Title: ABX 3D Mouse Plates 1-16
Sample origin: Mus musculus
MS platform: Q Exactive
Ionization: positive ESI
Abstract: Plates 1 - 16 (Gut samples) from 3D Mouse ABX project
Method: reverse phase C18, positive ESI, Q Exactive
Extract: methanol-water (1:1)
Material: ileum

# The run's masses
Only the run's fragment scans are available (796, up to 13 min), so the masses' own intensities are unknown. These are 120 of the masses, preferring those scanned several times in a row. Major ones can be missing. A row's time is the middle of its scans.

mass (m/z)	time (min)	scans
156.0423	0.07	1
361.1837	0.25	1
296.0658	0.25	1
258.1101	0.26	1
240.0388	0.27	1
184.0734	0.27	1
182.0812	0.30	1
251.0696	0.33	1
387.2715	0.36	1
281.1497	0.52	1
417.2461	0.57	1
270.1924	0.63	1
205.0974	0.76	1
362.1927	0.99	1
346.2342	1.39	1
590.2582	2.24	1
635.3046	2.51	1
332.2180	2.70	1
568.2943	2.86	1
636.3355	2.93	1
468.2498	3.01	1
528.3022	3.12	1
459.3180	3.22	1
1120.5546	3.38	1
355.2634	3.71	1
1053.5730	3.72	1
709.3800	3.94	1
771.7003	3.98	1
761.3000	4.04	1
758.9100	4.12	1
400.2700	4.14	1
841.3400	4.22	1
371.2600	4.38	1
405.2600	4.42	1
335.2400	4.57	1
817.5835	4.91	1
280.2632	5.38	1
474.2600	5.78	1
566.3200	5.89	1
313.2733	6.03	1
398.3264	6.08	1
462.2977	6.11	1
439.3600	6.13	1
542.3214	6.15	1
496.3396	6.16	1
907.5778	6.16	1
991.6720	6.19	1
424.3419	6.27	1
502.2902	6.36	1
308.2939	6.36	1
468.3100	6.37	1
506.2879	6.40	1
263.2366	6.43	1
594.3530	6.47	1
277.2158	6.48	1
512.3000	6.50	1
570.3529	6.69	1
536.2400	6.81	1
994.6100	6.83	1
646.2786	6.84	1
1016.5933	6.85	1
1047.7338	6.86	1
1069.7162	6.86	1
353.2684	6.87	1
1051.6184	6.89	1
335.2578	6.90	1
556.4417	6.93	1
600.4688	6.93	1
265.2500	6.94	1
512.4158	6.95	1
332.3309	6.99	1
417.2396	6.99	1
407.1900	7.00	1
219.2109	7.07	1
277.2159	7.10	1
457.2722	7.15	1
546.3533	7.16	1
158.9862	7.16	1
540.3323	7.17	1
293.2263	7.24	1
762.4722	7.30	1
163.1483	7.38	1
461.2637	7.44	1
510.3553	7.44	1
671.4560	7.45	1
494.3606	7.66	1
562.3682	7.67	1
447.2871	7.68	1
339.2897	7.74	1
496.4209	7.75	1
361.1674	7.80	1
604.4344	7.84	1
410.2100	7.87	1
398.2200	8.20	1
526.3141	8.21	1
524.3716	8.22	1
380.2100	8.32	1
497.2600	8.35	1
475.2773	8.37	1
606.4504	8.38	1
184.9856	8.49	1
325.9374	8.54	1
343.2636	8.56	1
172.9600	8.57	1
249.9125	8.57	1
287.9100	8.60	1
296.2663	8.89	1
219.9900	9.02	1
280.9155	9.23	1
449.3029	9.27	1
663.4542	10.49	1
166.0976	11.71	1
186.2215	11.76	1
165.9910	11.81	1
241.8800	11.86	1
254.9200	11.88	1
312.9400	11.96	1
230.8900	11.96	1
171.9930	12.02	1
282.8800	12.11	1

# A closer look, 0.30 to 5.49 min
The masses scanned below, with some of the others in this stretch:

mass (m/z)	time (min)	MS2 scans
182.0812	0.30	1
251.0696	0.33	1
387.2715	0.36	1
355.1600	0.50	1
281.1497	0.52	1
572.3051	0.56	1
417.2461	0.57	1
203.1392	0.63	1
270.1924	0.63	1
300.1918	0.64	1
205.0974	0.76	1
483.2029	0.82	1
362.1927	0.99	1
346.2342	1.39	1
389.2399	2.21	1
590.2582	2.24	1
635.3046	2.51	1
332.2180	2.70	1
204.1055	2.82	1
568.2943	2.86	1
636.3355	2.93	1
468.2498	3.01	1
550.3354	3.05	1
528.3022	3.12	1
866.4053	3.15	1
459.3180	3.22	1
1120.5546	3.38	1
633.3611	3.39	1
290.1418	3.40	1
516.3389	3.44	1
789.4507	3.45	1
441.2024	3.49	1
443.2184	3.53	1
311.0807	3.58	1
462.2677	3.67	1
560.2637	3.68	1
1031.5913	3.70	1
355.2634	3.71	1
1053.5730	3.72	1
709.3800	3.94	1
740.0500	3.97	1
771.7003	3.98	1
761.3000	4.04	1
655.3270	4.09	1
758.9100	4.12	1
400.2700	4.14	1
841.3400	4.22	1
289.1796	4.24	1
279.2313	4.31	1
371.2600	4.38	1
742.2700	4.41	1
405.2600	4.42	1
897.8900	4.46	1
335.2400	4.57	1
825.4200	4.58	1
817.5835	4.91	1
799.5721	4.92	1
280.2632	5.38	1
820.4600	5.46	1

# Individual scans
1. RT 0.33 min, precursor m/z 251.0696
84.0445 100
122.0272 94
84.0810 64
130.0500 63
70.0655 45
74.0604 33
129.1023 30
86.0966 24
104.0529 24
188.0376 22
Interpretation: Tentatively gamma-Glutamylcysteine, NC(CCC(=O)NC(CS)C(=O)O)C(=O)O (C8H14N2O5S, [M+H]+). Estimated probability 0.60.
Candidates for C8H14N2O5S [M+H]+, with the chance of each: 60% gamma-Glutamylcysteine, NC(CCC(=O)NC(CS)C(=O)O)C(=O)O; 40% none of these
Peak formulas, by exact mass: 70.0655 = C4H8N+ loss of C4H7NO5S; 74.0604 = C3H8NO+ loss of C5H7NO4S; 84.0445 = C4H6NO+ loss of C4H9NO4S; 84.0810 = C5H10N+ loss of C3H5NO5S; 86.0966 = C5H12N+ loss of C3H3NO5S; 104.0529 = C4H10NS+ loss of C4H5NO5; 122.0272 = C3H8NO2S+ loss of C5H7NO3; 129.1023 = C6H13N2O+ loss of C2H2O4S; 130.0500 = C5H8NO3+ loss of C3H7NO2S; 188.0376 = C7H10NO3S+ loss of CH5NO2

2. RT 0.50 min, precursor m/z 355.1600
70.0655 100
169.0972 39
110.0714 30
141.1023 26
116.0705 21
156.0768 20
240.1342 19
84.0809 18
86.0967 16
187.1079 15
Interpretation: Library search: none. Formula: undetermined. Fragments with one fitting formula: 169.0972 C8H13N2O2+, 156.0768 C6H10N3O2+, 141.1023 C7H13N2O+, 116.0705 C5H10NO2+, 110.0714 C5H8N3+, 86.0967 C5H12N+, 84.0809 C5H10N+, 70.0655 C4H8N+. Commonly read as 110.0714 (histidine immonium), 86.0967 (leucine or isoleucine immonium), 84.0809 (lysine or pipecolate immonium), though other structures fit.

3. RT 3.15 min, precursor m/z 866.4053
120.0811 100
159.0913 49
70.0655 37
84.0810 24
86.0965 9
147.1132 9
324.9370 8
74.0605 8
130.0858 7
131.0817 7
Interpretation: The ion is C41H56N9O12+. Estimated probability 0.94.
Peak formulas, by exact mass: 70.0655 = C4H8N+; 74.0605 = C3H8NO+; 84.0810 = C5H10N+; 86.0965 = C5H12N+; 120.0811 = C8H10N+; 130.0858 = C6H12NO2+; 131.0817 = C5H11N2O2+; 147.1132 = C6H15N2O2+; 159.0913 = C10H11N2+

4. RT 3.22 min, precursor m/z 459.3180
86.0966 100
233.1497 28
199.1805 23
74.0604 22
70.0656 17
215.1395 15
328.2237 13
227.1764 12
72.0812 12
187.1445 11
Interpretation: Ion C22H43N4O6+, likely [M+H]+ of C22H42N4O6; structure open. Estimated probability 0.98.
Peak formulas, by exact mass: 70.0656 = C4H8N+; 72.0812 = C4H10N+; 74.0604 = C3H8NO+; 86.0966 = C5H12N+; 187.1445 = C9H19N2O2+; 199.1805 = C11H23N2O+; 215.1395 = C10H19N2O3+; 227.1764 = C12H23N2O2+; 233.1497 = C10H21N2O4+; 328.2237 = C16H30N3O4+ loss of C6H13NO2

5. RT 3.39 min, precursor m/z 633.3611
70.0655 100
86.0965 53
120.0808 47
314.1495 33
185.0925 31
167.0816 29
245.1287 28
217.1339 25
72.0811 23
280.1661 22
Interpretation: Ion C31H49N6O8+, likely [M+H]+ of C31H48N6O8; structure open. Estimated probability 0.92.
Candidates for C31H48N6O8 [M+H]+, with the chance of each: 10% CC(C)CC(NC(=O)C(CO)NC(=O)C1CCCN1C(=O)C(N)Cc1ccccc1)C(=O)NC(C(=O)NC(C)C(=O)O)C(C)C (in silico); 90% none of these
Peak formulas, by exact mass: 70.0655 = C4H8N+; 72.0811 = C4H10N+; 86.0965 = C5H12N+; 120.0808 = C8H10N+; 167.0816 = C8H11N2O2+; 185.0925 = C8H13N2O3+; 217.1339 = C13H17N2O+; 245.1287 = C14H17N2O2+; 280.1661 = C14H22N3O3+; 314.1495 = C17H20N3O3+

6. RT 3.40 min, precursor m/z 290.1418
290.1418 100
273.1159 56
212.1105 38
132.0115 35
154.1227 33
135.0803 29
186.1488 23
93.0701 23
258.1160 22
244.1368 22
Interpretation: Ion C13H24NO4S+, likely [M+H]+ of C13H23NO4S; structure open. Estimated probability 0.99.
Candidates for C13H23NO4S [M+H]+, with the chance of each: 19% COC(=O)CCCCCCCC1NC(C(=O)O)CS1 (in silico); 81% none of these
Peak formulas, by exact mass: 93.0701 = C7H9+ loss of C6H15NO4S; 132.0115 = C4H6NO2S+ loss of C9H18O2; 135.0803 = C9H11O+; 154.1227 = C9H16NO+ loss of C4H8O3S; 186.1488 = C10H20NO2+ loss of C3H4O2S; 212.1105 = C11H18NOS+ loss of C2H6O3; 244.1368 = C12H22NO2S+ loss of CH2O2; 258.1160 = C12H20NO3S+ loss of CH4O; 273.1159 = C13H21O4S+ loss of NH3; 290.1418 = C13H24NO4S+ (precursor)

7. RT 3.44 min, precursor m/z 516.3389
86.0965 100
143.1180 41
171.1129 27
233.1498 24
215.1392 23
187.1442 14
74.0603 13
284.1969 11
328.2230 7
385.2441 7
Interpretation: Ion C24H46N5O7+, likely [M+H]+ of C24H45N5O7; structure open. Estimated probability 1.00.
Peak formulas, by exact mass: 74.0603 = C3H8NO+; 86.0965 = C5H12N+; 143.1180 = C7H15N2O+; 171.1129 = C8H15N2O2+; 187.1442 = C9H19N2O2+; 215.1392 = C10H19N2O3+; 233.1498 = C10H21N2O4+; 284.1969 = C14H26N3O3+; 328.2230 = C16H30N3O4+ loss of C8H16N2O3; 385.2441 = C18H33N4O5+ loss of C6H13NO2

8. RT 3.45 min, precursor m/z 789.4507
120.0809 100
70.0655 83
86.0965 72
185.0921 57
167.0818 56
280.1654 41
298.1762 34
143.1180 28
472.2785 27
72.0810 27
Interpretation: Ion C38H61N8O10+, likely [M+H]+ of C38H60N8O10; structure open. Estimated probability 0.95.
Peak formulas, by exact mass: 70.0655 = C4H8N+; 72.0810 = C4H10N+; 86.0965 = C5H12N+; 120.0809 = C8H10N+; 143.1180 = C7H15N2O+; 167.0818 = C8H11N2O2+; 185.0921 = C8H13N2O3+; 280.1654 = C14H22N3O3+; 298.1762 = C14H24N3O4+

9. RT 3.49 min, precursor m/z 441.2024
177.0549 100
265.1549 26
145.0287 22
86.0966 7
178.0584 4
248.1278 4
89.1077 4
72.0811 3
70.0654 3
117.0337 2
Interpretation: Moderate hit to Diferuloyl putrescine, N(CCCCNC(=O)C=Cc1ccc(O)c(OC)c1)C(=O)C=Cc1ccc(O)c(OC)c1; C24H28N2O6 as [M+H]+. The formula is firmer than the structure.
Peak formulas, by exact mass: 117.0337 = C8H5O+; 145.0287 = C9H5O2+; 177.0549 = C10H9O3+; 248.1278 = C14H18NO3+ loss of C10H11NO3; 265.1549 = C14H21N2O3+ loss of C10H8O3

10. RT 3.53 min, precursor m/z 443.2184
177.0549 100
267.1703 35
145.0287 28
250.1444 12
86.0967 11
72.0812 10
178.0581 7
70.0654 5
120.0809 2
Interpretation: The ion is C24H31N2O6+. Estimated probability 0.95.
Peak formulas, by exact mass: 70.0654 = C4H8N+; 72.0812 = C4H10N+; 86.0967 = C5H12N+; 145.0287 = C9H5O2+; 177.0549 = C10H9O3+; 250.1444 = C14H20NO3+ loss of C10H11NO3; 267.1703 = C14H23N2O3+ loss of C10H8O3

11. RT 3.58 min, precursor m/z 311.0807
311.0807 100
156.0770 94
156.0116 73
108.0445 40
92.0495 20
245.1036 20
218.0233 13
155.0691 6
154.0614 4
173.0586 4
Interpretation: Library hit: Sulfadimethoxine; C12H14N4O4S; [M+H]+; COc1cc(NS(=O)(=O)c2ccc(N)cc2)nc(OC)n1. Could also be Sulfadoxine (COc1ncnc(NS(=O)(=O)c2ccc(N)cc2)c1OC).
Peak formulas, by exact mass: 92.0495 = C6H6N+; 108.0445 = C6H6NO+; 154.0614 = C6H8N3O2+ loss of C6H7NO2S; 156.0116 = C6H6NO2S+ loss of C6H9N3O2; 156.0770 = C6H10N3O2+ loss of C6H5NO2S; 218.0233 = C6H8N3O4S+ loss of C6H7N; 245.1036 = C12H13N4O2+ loss of H2O2S; 311.0807 = C12H15N4O4S+ (precursor)

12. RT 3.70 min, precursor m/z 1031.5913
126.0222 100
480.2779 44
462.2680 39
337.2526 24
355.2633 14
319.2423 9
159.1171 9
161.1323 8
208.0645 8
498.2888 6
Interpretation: The ion is C52H91N2O14S2+. Estimated probability 1.00. Likely class: Steroids and steroid derivatives.
Peak formulas, by exact mass: 126.0222 = C2H8NO3S+; 159.1171 = C12H15+; 161.1323 = C12H17+; 208.0645 = C7H14NO4S+; 355.2633 = C24H35O2+; 462.2680 = C26H40NO4S+; 498.2888 = C26H44NO6S+

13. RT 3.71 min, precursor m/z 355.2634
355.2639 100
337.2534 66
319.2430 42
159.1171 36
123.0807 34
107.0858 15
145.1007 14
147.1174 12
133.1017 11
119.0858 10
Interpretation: The ion is C24H35O2+. Estimated probability 0.99.
Peak formulas, by exact mass: 107.0858 = C8H11+; 119.0858 = C9H11+; 123.0807 = C8H11O+; 133.1017 = C10H13+; 145.1007 = C11H13+; 147.1174 = C11H15+; 159.1171 = C12H15+ loss of C12H20O2; 319.2430 = C24H31+ loss of 2 H2O; 337.2534 = C24H33O+ loss of H2O; 355.2639 = C24H35O2+ (precursor)

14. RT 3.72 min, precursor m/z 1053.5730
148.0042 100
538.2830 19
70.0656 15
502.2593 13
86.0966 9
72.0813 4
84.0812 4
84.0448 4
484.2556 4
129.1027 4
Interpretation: The ion is C52H90N2NaO14S2+. Estimated probability 1.00.
Candidates for C26H45NO7S [2M+Na]+, with the chance of each: 13% taurohyocholic acid, CC(CCC(=O)NCCS(=O)(=O)O)C1CCC2C3C(O)C(O)C4CC(O)CCC4(C)C3CCC12C; 7% Taurocholic acid, CC(CCC(=O)NCCS(=O)(=O)O)C1CCC2C3C(O)CC4CC(O)CCC4(C)C3CC(O)C12C; 80% none of these
Peak formulas, by exact mass: 70.0656 = C4H8N+; 72.0813 = C4H10N+; 84.0812 = C5H10N+; 86.0966 = C5H12N+; 148.0042 = C2H7NNaO3S+

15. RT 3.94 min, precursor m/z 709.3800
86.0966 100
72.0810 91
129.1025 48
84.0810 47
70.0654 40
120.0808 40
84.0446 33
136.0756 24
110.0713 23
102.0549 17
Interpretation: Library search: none. Formula: undetermined. Fragments with one fitting formula: 136.0756 C8H10NO+, 129.1025 C6H13N2O+, 120.0808 C8H10N+, 110.0713 C5H8N3+, 102.0549 C4H8NO2+, 86.0966 C5H12N+, 84.0810 C5H10N+, 84.0446 C4H6NO+, 72.0810 C4H10N+, 70.0654 C4H8N+. Commonly read as 136.0756 (tyrosine immonium), 120.0808 (phenylalanine immonium), 110.0713 (histidine immonium), though other structures fit.

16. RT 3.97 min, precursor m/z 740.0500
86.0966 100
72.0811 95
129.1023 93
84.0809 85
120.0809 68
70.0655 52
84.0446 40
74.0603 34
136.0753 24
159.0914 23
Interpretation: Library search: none. Formula: undetermined. Fragments with one fitting formula: 159.0914 C10H11N2+, 129.1023 C6H13N2O+, 120.0809 C8H10N+, 86.0966 C5H12N+, 84.0809 C5H10N+, 84.0446 C4H6NO+, 74.0603 C3H8NO+, 72.0811 C4H10N+, 70.0655 C4H8N+. Commonly read as 159.0914 (tryptophan immonium), 120.0809 (phenylalanine immonium), 86.0966 (leucine or isoleucine immonium), though other structures fit.

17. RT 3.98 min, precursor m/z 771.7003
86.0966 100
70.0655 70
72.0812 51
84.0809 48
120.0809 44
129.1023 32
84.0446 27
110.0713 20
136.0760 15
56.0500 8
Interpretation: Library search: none. Formula: undetermined. Fragments with one fitting formula: 136.0760 C8H10NO+, 129.1023 C6H13N2O+, 120.0809 C8H10N+, 110.0713 C5H8N3+, 86.0966 C5H12N+, 84.0809 C5H10N+, 84.0446 C4H6NO+, 72.0812 C4H10N+, 70.0655 C4H8N+, 56.0500 C3H6N+. Commonly read as 120.0809 (phenylalanine immonium), 110.0713 (histidine immonium), 86.0966 (leucine or isoleucine immonium), though other structures fit.

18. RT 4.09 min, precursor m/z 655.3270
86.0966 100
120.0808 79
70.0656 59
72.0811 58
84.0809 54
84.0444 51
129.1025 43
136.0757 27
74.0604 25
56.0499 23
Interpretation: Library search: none. Formula: undetermined. Fragments with one fitting formula: 136.0757 C8H10NO+, 129.1025 C6H13N2O+, 120.0808 C8H10N+, 86.0966 C5H12N+, 84.0809 C5H10N+, 84.0444 C4H6NO+, 74.0604 C3H8NO+, 72.0811 C4H10N+, 70.0656 C4H8N+, 56.0499 C3H6N+. Commonly read as 136.0757 (tyrosine immonium), 120.0808 (phenylalanine immonium), 86.0966 (leucine or isoleucine immonium), though other structures fit.

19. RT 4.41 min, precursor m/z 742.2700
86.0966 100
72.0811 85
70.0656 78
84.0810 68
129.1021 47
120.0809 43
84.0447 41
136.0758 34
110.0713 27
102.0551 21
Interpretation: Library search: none. Formula: undetermined. Fragments with one fitting formula: 136.0758 C8H10NO+, 129.1021 C6H13N2O+, 120.0809 C8H10N+, 110.0713 C5H8N3+, 102.0551 C4H8NO2+, 86.0966 C5H12N+, 84.0810 C5H10N+, 84.0447 C4H6NO+, 72.0811 C4H10N+, 70.0656 C4H8N+. Commonly read as 136.0758 (tyrosine immonium), 120.0809 (phenylalanine immonium), 110.0713 (histidine immonium), though other structures fit.

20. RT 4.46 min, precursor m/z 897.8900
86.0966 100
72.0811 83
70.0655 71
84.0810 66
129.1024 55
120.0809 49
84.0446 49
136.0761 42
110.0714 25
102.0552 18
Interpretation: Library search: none. Formula: undetermined. Fragments with one fitting formula: 136.0761 C8H10NO+, 129.1024 C6H13N2O+, 120.0809 C8H10N+, 110.0714 C5H8N3+, 102.0552 C4H8NO2+, 86.0966 C5H12N+, 84.0810 C5H10N+, 84.0446 C4H6NO+, 72.0811 C4H10N+, 70.0655 C4H8N+. Commonly read as 136.0761 (tyrosine immonium), 120.0809 (phenylalanine immonium), 110.0714 (histidine immonium), though other structures fit.

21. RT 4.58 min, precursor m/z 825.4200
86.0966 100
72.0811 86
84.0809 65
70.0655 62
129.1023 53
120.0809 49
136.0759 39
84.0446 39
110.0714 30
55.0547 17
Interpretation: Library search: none. Formula: undetermined. Fragments with one fitting formula: 136.0759 C8H10NO+, 129.1023 C6H13N2O+, 120.0809 C8H10N+, 110.0714 C5H8N3+, 86.0966 C5H12N+, 84.0809 C5H10N+, 84.0446 C4H6NO+, 72.0811 C4H10N+, 70.0655 C4H8N+, 55.0547 C4H7+. Commonly read as 136.0759 (tyrosine immonium), 120.0809 (phenylalanine immonium), 110.0714 (histidine immonium), though other structures fit.

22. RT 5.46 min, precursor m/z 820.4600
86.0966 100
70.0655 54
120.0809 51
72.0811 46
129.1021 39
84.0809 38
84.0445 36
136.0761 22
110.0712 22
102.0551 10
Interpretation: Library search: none. Formula: undetermined. Fragments with one fitting formula: 136.0761 C8H10NO+, 129.1021 C6H13N2O+, 120.0809 C8H10N+, 110.0712 C5H8N3+, 102.0551 C4H8NO2+, 86.0966 C5H12N+, 84.0809 C5H10N+, 84.0445 C4H6NO+, 72.0811 C4H10N+, 70.0655 C4H8N+. Commonly read as 136.0761 (tyrosine immonium), 120.0809 (phenylalanine immonium), 110.0712 (histidine immonium), though other structures fit.

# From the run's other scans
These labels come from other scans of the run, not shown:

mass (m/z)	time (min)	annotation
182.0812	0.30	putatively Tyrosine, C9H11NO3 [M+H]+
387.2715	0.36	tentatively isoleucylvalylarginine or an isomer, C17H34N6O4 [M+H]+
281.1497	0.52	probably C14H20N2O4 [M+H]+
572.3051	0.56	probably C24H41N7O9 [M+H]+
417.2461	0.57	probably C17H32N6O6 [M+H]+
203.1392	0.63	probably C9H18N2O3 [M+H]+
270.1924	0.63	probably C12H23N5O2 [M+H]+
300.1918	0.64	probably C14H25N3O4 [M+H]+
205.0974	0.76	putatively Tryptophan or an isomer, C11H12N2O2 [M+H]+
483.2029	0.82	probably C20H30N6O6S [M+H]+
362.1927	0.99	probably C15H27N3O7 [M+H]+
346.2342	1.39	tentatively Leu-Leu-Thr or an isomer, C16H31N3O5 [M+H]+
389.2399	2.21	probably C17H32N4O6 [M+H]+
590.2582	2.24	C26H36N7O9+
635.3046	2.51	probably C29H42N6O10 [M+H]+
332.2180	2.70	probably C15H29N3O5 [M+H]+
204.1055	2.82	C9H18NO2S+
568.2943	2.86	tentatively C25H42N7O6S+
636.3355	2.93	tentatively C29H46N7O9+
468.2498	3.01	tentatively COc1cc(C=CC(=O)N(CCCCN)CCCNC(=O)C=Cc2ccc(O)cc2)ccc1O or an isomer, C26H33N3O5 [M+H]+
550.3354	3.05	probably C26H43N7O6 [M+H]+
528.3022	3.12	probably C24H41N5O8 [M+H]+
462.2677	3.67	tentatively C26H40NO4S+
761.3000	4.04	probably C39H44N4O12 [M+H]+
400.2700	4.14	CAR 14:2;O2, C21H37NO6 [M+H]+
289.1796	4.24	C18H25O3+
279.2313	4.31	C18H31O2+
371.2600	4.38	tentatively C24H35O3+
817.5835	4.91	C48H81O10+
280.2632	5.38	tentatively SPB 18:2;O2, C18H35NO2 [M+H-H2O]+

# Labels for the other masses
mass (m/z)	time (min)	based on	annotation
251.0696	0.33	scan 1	tentatively gamma-Glutamylcysteine, C8H14N2O5S [M+H]+
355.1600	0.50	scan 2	no label
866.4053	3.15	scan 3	C41H56N9O12+
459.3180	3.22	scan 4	probably C22H42N4O6 [M+H]+
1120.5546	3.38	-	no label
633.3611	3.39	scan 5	probably C31H48N6O8 [M+H]+
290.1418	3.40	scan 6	probably C13H23NO4S [M+H]+
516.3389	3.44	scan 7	probably C24H45N5O7 [M+H]+
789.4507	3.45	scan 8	probably C38H60N8O10 [M+H]+
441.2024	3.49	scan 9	tentatively Diferuloyl putrescine or an isomer, C24H28N2O6 [M+H]+
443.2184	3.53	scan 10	C24H31N2O6+
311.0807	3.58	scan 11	putatively Sulfadimethoxine or an isomer, C12H14N4O4S [M+H]+, often an added standard
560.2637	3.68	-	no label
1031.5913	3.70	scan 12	C52H91N2O14S2+
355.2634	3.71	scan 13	C24H35O2+
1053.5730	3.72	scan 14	C52H90N2NaO14S2+
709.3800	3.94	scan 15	no label
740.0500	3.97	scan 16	no label
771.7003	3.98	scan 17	no label
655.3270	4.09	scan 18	no label
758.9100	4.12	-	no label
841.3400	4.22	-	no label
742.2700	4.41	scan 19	no label
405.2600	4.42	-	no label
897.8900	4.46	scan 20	no label
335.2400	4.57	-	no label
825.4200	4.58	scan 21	no label
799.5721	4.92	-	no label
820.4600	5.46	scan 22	no label